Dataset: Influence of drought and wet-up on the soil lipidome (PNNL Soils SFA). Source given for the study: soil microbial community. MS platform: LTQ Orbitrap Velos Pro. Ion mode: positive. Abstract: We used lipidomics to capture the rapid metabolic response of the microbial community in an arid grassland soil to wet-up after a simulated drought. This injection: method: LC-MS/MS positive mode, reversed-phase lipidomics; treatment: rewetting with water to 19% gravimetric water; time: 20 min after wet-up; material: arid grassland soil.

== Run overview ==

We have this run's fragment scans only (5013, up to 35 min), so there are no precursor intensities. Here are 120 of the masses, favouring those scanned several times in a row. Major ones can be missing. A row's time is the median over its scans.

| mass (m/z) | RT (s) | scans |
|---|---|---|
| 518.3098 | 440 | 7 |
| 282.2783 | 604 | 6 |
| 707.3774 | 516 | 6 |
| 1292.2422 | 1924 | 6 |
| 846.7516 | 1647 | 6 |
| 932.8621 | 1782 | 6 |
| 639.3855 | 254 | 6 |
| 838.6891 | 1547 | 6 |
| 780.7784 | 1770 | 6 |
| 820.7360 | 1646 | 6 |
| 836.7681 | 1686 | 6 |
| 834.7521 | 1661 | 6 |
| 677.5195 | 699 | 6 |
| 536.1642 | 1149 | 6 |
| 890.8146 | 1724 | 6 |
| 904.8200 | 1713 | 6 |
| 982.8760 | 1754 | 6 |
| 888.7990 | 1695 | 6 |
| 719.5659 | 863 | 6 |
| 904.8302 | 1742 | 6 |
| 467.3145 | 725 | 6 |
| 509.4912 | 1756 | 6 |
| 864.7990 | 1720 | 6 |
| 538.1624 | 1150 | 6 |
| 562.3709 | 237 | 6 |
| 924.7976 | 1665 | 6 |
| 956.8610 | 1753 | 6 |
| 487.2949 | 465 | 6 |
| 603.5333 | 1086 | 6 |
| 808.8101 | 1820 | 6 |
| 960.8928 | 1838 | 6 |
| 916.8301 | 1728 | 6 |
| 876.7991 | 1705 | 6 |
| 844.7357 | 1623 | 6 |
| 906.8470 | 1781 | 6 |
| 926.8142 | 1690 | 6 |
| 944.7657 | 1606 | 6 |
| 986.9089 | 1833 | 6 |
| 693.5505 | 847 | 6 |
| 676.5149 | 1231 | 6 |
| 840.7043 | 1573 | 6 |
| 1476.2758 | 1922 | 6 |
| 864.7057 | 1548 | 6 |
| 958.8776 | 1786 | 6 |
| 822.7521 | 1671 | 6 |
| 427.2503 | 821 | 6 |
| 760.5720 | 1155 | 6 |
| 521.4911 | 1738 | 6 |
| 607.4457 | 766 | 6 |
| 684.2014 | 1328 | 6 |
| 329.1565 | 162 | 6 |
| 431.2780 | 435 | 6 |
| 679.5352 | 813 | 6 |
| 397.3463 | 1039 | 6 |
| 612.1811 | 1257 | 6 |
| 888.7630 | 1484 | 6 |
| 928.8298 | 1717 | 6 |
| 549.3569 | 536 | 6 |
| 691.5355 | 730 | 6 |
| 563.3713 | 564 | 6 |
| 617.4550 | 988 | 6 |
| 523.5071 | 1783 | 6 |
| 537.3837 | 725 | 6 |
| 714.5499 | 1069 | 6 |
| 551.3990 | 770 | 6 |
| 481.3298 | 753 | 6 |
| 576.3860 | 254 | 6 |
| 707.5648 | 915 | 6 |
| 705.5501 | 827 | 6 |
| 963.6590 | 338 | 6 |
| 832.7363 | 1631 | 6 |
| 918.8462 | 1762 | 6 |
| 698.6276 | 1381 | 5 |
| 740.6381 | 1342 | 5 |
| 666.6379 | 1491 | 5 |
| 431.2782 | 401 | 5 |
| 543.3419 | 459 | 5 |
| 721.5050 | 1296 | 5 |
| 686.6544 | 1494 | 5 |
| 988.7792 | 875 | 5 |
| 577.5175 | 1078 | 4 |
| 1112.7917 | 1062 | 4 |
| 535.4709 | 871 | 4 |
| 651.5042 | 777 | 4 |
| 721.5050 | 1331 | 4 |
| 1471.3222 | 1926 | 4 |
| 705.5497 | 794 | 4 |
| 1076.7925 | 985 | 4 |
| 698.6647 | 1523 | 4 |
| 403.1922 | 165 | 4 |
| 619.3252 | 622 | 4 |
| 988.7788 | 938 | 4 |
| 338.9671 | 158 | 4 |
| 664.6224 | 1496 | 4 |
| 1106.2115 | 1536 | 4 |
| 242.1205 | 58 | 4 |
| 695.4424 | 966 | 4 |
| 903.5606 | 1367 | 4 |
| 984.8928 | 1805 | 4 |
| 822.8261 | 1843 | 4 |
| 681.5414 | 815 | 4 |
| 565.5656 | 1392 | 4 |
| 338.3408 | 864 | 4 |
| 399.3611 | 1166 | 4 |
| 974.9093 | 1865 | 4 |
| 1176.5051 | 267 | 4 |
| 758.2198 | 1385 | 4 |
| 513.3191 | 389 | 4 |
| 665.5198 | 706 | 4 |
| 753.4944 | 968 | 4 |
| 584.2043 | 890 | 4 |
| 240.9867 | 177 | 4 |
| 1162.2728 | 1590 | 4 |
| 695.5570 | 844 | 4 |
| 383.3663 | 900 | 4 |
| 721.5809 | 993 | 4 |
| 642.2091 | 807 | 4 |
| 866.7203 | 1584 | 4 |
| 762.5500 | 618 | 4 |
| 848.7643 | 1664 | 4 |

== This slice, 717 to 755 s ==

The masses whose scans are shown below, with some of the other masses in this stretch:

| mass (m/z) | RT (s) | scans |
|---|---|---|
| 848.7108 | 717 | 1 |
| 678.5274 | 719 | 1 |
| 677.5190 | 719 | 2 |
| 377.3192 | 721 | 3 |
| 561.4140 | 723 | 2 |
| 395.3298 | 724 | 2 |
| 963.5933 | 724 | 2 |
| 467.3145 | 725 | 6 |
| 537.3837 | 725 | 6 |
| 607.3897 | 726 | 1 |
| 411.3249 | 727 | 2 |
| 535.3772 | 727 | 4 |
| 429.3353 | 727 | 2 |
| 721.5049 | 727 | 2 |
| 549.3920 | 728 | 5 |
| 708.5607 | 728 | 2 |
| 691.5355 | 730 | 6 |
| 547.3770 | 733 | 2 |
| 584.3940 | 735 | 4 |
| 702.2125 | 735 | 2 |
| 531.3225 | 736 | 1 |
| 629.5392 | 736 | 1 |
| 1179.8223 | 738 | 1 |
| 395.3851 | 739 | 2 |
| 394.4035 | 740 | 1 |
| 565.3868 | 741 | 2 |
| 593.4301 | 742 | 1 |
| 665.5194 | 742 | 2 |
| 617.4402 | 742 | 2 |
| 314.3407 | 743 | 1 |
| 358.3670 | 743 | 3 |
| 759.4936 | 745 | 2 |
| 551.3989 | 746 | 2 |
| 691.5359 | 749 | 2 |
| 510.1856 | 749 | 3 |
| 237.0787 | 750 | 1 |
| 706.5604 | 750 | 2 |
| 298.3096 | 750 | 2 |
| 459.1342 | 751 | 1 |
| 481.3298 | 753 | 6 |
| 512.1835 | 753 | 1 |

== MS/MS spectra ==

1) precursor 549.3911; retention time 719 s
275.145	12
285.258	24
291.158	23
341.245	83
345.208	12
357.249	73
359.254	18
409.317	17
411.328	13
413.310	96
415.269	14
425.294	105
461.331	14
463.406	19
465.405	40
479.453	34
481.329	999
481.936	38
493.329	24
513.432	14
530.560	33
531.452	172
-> Neutral losses: C5H8 to 481.329. Best ion formula, uncertain: C36H53O4+. A better scan would help confirm this. (p = 0.78)

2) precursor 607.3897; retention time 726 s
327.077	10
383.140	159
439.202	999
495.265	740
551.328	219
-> Neutral losses: C4H8 to 551.328. Ion C38H56O4P+, likely [M+H]+ of C38H55O4P; structure open. (p = 0.88).
Chance of each structure for C38H55O4P [M+H]+:
  CC(C)(C)c1ccc(OP(=O)(Oc2ccc(C(C)(C)C)cc2C(C)(C)C)Oc2ccc(C(C)(C)C)cc2C(C)(C)C)cc1 (in silico), p=0.16
  (2-tert-butylphenyl) bis(2,4-ditert-butylphenyl) phosphate, CC(C)(C)c1ccc(OP(=O)(Oc2ccccc2C(C)(C)C)Oc2ccc(C(C)(C)C)cc2C(C)(C)C)c(C(C)(C)C)c1, p=0.04
  none of these, p=0.80

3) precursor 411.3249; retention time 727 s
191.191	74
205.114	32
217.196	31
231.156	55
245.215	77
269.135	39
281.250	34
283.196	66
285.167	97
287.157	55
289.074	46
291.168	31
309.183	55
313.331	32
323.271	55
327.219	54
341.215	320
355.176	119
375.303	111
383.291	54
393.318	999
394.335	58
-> Neutral losses: 2 H2O to 375.303. Composition C28H43O2+; not identified further. Another ion of the same compound would help confirm this.

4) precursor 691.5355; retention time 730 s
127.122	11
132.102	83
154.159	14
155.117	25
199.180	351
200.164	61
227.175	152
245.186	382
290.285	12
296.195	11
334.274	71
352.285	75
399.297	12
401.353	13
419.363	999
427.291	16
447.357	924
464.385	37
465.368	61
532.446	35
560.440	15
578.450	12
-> Best ion formula, uncertain: C39H71N4O6+. (p = 0.54)

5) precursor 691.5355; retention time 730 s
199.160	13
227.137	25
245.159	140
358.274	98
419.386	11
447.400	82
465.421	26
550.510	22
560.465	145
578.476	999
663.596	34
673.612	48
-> Ranked ion formulas (unconfirmed): C39H71N4O6+ 0.20. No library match.

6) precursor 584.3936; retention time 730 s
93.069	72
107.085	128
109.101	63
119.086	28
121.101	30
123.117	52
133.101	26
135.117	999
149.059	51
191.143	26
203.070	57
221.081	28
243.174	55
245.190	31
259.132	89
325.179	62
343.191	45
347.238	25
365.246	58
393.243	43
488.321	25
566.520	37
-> By mass alone: 135.117 C10H15+, 123.117 C9H15+, 109.101 C8H13+, 107.085 C8H11+, 93.069 C7H9+. Ranked ion formulas (unconfirmed): C35H54NO6+ 0.78. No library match.

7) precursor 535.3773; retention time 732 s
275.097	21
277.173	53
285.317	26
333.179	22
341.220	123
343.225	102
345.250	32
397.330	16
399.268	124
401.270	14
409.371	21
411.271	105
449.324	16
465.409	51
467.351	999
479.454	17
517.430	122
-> Best ion formula, uncertain: C35H51O4+. A better scan would help confirm this. (p = 0.75)

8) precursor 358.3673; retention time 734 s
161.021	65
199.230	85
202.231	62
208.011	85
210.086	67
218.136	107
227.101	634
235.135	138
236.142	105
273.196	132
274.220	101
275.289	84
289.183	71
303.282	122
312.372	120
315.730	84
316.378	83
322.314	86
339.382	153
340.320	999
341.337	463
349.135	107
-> Best ion formula, uncertain: C22H48NO2+.

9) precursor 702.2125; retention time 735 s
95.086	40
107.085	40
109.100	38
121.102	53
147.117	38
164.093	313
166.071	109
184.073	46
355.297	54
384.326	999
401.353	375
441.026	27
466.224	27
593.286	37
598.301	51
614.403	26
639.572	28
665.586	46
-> By mass alone: 164.093 C7H10N5+, 121.102 C9H13+. Formula: undetermined. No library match.

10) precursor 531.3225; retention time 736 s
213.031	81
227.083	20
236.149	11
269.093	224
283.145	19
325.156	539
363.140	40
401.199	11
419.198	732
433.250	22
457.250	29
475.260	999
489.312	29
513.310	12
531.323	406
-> Neutral losses: C4H8 to 475.260. Ranked ion formulas (unconfirmed): C31H48O5P+ 0.75. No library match.

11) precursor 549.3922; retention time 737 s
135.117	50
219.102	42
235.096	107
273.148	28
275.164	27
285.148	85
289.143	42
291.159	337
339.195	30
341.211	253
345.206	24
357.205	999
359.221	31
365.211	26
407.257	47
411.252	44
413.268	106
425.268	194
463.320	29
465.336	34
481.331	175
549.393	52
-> Neutral losses: C5H8 to 481.331. Best ion formula, uncertain: C36H53O4+. (p = 0.79)

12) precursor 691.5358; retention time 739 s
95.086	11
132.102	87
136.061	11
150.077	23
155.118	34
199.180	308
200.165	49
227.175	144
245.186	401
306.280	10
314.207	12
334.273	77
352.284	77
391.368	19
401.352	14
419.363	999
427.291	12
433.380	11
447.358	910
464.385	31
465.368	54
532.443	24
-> Best ion formula, uncertain: C39H71N4O6+. (p = 0.54)

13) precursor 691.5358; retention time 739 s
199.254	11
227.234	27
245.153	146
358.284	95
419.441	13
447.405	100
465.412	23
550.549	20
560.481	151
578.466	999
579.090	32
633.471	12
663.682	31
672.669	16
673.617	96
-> Likely inorganic or metal-containing ion. A better scan would help confirm this. (p = 0.78)

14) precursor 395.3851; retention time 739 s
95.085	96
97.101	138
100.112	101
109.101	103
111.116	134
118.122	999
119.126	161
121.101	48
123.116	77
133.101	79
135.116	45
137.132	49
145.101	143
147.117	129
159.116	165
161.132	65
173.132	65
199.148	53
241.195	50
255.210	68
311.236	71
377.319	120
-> By mass alone: 159.116 C12H15+, 145.101 C11H13+, 118.122 C6H16NO+, 111.116 C8H15+, 97.101 C7H13+. Formula: undetermined. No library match.

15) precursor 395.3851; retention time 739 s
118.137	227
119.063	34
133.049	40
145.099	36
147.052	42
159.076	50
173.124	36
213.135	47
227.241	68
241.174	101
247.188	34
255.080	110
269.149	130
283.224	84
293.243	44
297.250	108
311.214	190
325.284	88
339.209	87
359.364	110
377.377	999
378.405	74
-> Neutral losses: 2 H2O to 359.364. By mass alone: 159.076 C6H11N2O3+. Formula: undetermined. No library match.

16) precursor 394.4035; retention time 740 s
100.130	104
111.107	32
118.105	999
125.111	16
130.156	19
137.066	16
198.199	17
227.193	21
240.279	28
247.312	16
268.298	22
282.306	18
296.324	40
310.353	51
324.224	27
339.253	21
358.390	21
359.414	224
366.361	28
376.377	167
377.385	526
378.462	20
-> Best ion formula, uncertain: C26H52NO+. A better scan would help confirm this. Some main peaks are unassigned, so the spectrum may be mixed.

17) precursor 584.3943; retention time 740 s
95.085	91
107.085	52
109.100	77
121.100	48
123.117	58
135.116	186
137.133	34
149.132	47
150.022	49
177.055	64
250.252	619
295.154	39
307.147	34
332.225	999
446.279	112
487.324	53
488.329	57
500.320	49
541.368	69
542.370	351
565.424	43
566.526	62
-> By mass alone: 135.116 C10H15+, 123.117 C9H15+, 109.100 C8H13+, 107.085 C8H11+, 95.085 C7H11+. Formula: undetermined. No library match.

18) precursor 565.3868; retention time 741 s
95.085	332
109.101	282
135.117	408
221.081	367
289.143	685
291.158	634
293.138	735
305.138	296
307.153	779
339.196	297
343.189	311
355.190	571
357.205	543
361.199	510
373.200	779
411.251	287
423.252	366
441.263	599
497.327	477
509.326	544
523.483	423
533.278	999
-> Neutral losses: C4H8 to 509.326. By mass alone: 135.117 C10H15+, 109.101 C8H13+, 95.085 C7H11+. Formula: undetermined. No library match.

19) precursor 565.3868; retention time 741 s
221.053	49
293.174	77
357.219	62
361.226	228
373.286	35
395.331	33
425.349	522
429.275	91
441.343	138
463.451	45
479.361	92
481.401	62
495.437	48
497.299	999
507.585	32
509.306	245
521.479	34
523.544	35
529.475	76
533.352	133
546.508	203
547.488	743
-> Best ion formula, uncertain: C36H53O5+. A better scan would help confirm this. Some main peaks are unassigned, so the spectrum may be mixed.

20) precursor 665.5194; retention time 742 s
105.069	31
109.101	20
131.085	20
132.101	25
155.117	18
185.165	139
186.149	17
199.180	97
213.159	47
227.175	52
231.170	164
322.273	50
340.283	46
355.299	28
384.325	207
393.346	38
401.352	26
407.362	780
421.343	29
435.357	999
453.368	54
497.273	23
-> Ion C37H69N4O6+, likely [M+H]+ of C37H68N4O6; structure open. (p = 0.86)

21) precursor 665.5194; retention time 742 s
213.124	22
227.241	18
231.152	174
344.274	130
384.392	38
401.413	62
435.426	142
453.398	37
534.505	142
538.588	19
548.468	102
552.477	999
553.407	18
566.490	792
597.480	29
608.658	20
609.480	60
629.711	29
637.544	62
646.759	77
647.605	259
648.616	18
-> Best ion formula, uncertain: C37H69N4O6+. A better scan would help confirm this.

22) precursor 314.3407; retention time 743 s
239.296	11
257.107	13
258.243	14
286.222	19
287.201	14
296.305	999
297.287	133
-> Best ion formula, uncertain: C20H44NO+. (p = 0.83)

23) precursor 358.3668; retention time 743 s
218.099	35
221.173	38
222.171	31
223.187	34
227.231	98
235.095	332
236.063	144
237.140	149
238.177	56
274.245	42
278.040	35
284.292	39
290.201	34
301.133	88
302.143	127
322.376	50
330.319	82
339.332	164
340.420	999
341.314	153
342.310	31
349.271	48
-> Best ion formula, uncertain: C22H48NO2+.

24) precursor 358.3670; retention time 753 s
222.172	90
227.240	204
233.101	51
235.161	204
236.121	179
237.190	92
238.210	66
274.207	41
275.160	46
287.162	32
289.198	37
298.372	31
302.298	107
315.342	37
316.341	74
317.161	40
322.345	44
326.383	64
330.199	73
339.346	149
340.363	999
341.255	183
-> Best ion formula, uncertain: C22H48NO2+.

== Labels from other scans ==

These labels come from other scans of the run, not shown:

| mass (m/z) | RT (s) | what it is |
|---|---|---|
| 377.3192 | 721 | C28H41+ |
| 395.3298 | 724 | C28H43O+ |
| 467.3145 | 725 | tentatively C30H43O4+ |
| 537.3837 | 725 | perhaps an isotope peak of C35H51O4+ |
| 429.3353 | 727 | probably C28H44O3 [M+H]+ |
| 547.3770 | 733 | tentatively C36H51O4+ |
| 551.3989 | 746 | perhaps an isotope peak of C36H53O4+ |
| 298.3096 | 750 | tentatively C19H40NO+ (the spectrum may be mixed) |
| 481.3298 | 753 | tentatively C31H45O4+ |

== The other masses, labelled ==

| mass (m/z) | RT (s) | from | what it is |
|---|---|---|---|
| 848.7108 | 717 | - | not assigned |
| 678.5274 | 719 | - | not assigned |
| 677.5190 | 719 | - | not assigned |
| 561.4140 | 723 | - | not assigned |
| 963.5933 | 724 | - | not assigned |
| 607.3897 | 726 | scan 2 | probably C38H55O4P [M+H]+ |
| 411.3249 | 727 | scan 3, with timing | probably [M+H-H2O]+ of the molecule that gives 429.3353 (C28H44O3) |
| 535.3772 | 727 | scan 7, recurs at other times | tentatively C35H51O4+ (perhaps background, or a peak's tail) |
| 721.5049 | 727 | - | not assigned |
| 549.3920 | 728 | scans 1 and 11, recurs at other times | tentatively C36H53O4+ (perhaps background, or a peak's tail) |
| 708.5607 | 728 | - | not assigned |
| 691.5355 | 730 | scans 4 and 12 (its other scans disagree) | tentatively C39H71N4O6+ |
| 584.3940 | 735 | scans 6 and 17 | not assigned |
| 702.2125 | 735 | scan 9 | not assigned |
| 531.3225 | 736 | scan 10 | not assigned |
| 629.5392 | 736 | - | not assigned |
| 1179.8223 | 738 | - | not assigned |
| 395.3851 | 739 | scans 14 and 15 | not assigned |
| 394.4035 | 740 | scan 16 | tentatively C26H52NO+ (the spectrum may be mixed) |
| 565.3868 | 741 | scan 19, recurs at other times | tentatively C36H53O5+ (the spectrum may be mixed) (perhaps background, or a peak's tail) |
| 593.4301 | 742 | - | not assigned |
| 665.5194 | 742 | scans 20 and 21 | probably C37H68N4O6 [M+H]+ |
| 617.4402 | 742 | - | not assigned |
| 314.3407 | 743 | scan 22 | tentatively C20H44NO+ |
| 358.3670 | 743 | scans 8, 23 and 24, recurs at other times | tentatively C22H48NO2+ (perhaps background, or a peak's tail) |
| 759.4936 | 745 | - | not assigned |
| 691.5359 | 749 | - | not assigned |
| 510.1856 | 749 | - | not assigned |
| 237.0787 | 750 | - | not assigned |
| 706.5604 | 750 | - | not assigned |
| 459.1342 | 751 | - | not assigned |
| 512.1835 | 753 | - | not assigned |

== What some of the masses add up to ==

- At 727 s, 2 masses probably come from one molecule, C28H44O3: 429.3353 [M+H]+ and 411.3249 [M+H-H2O]+.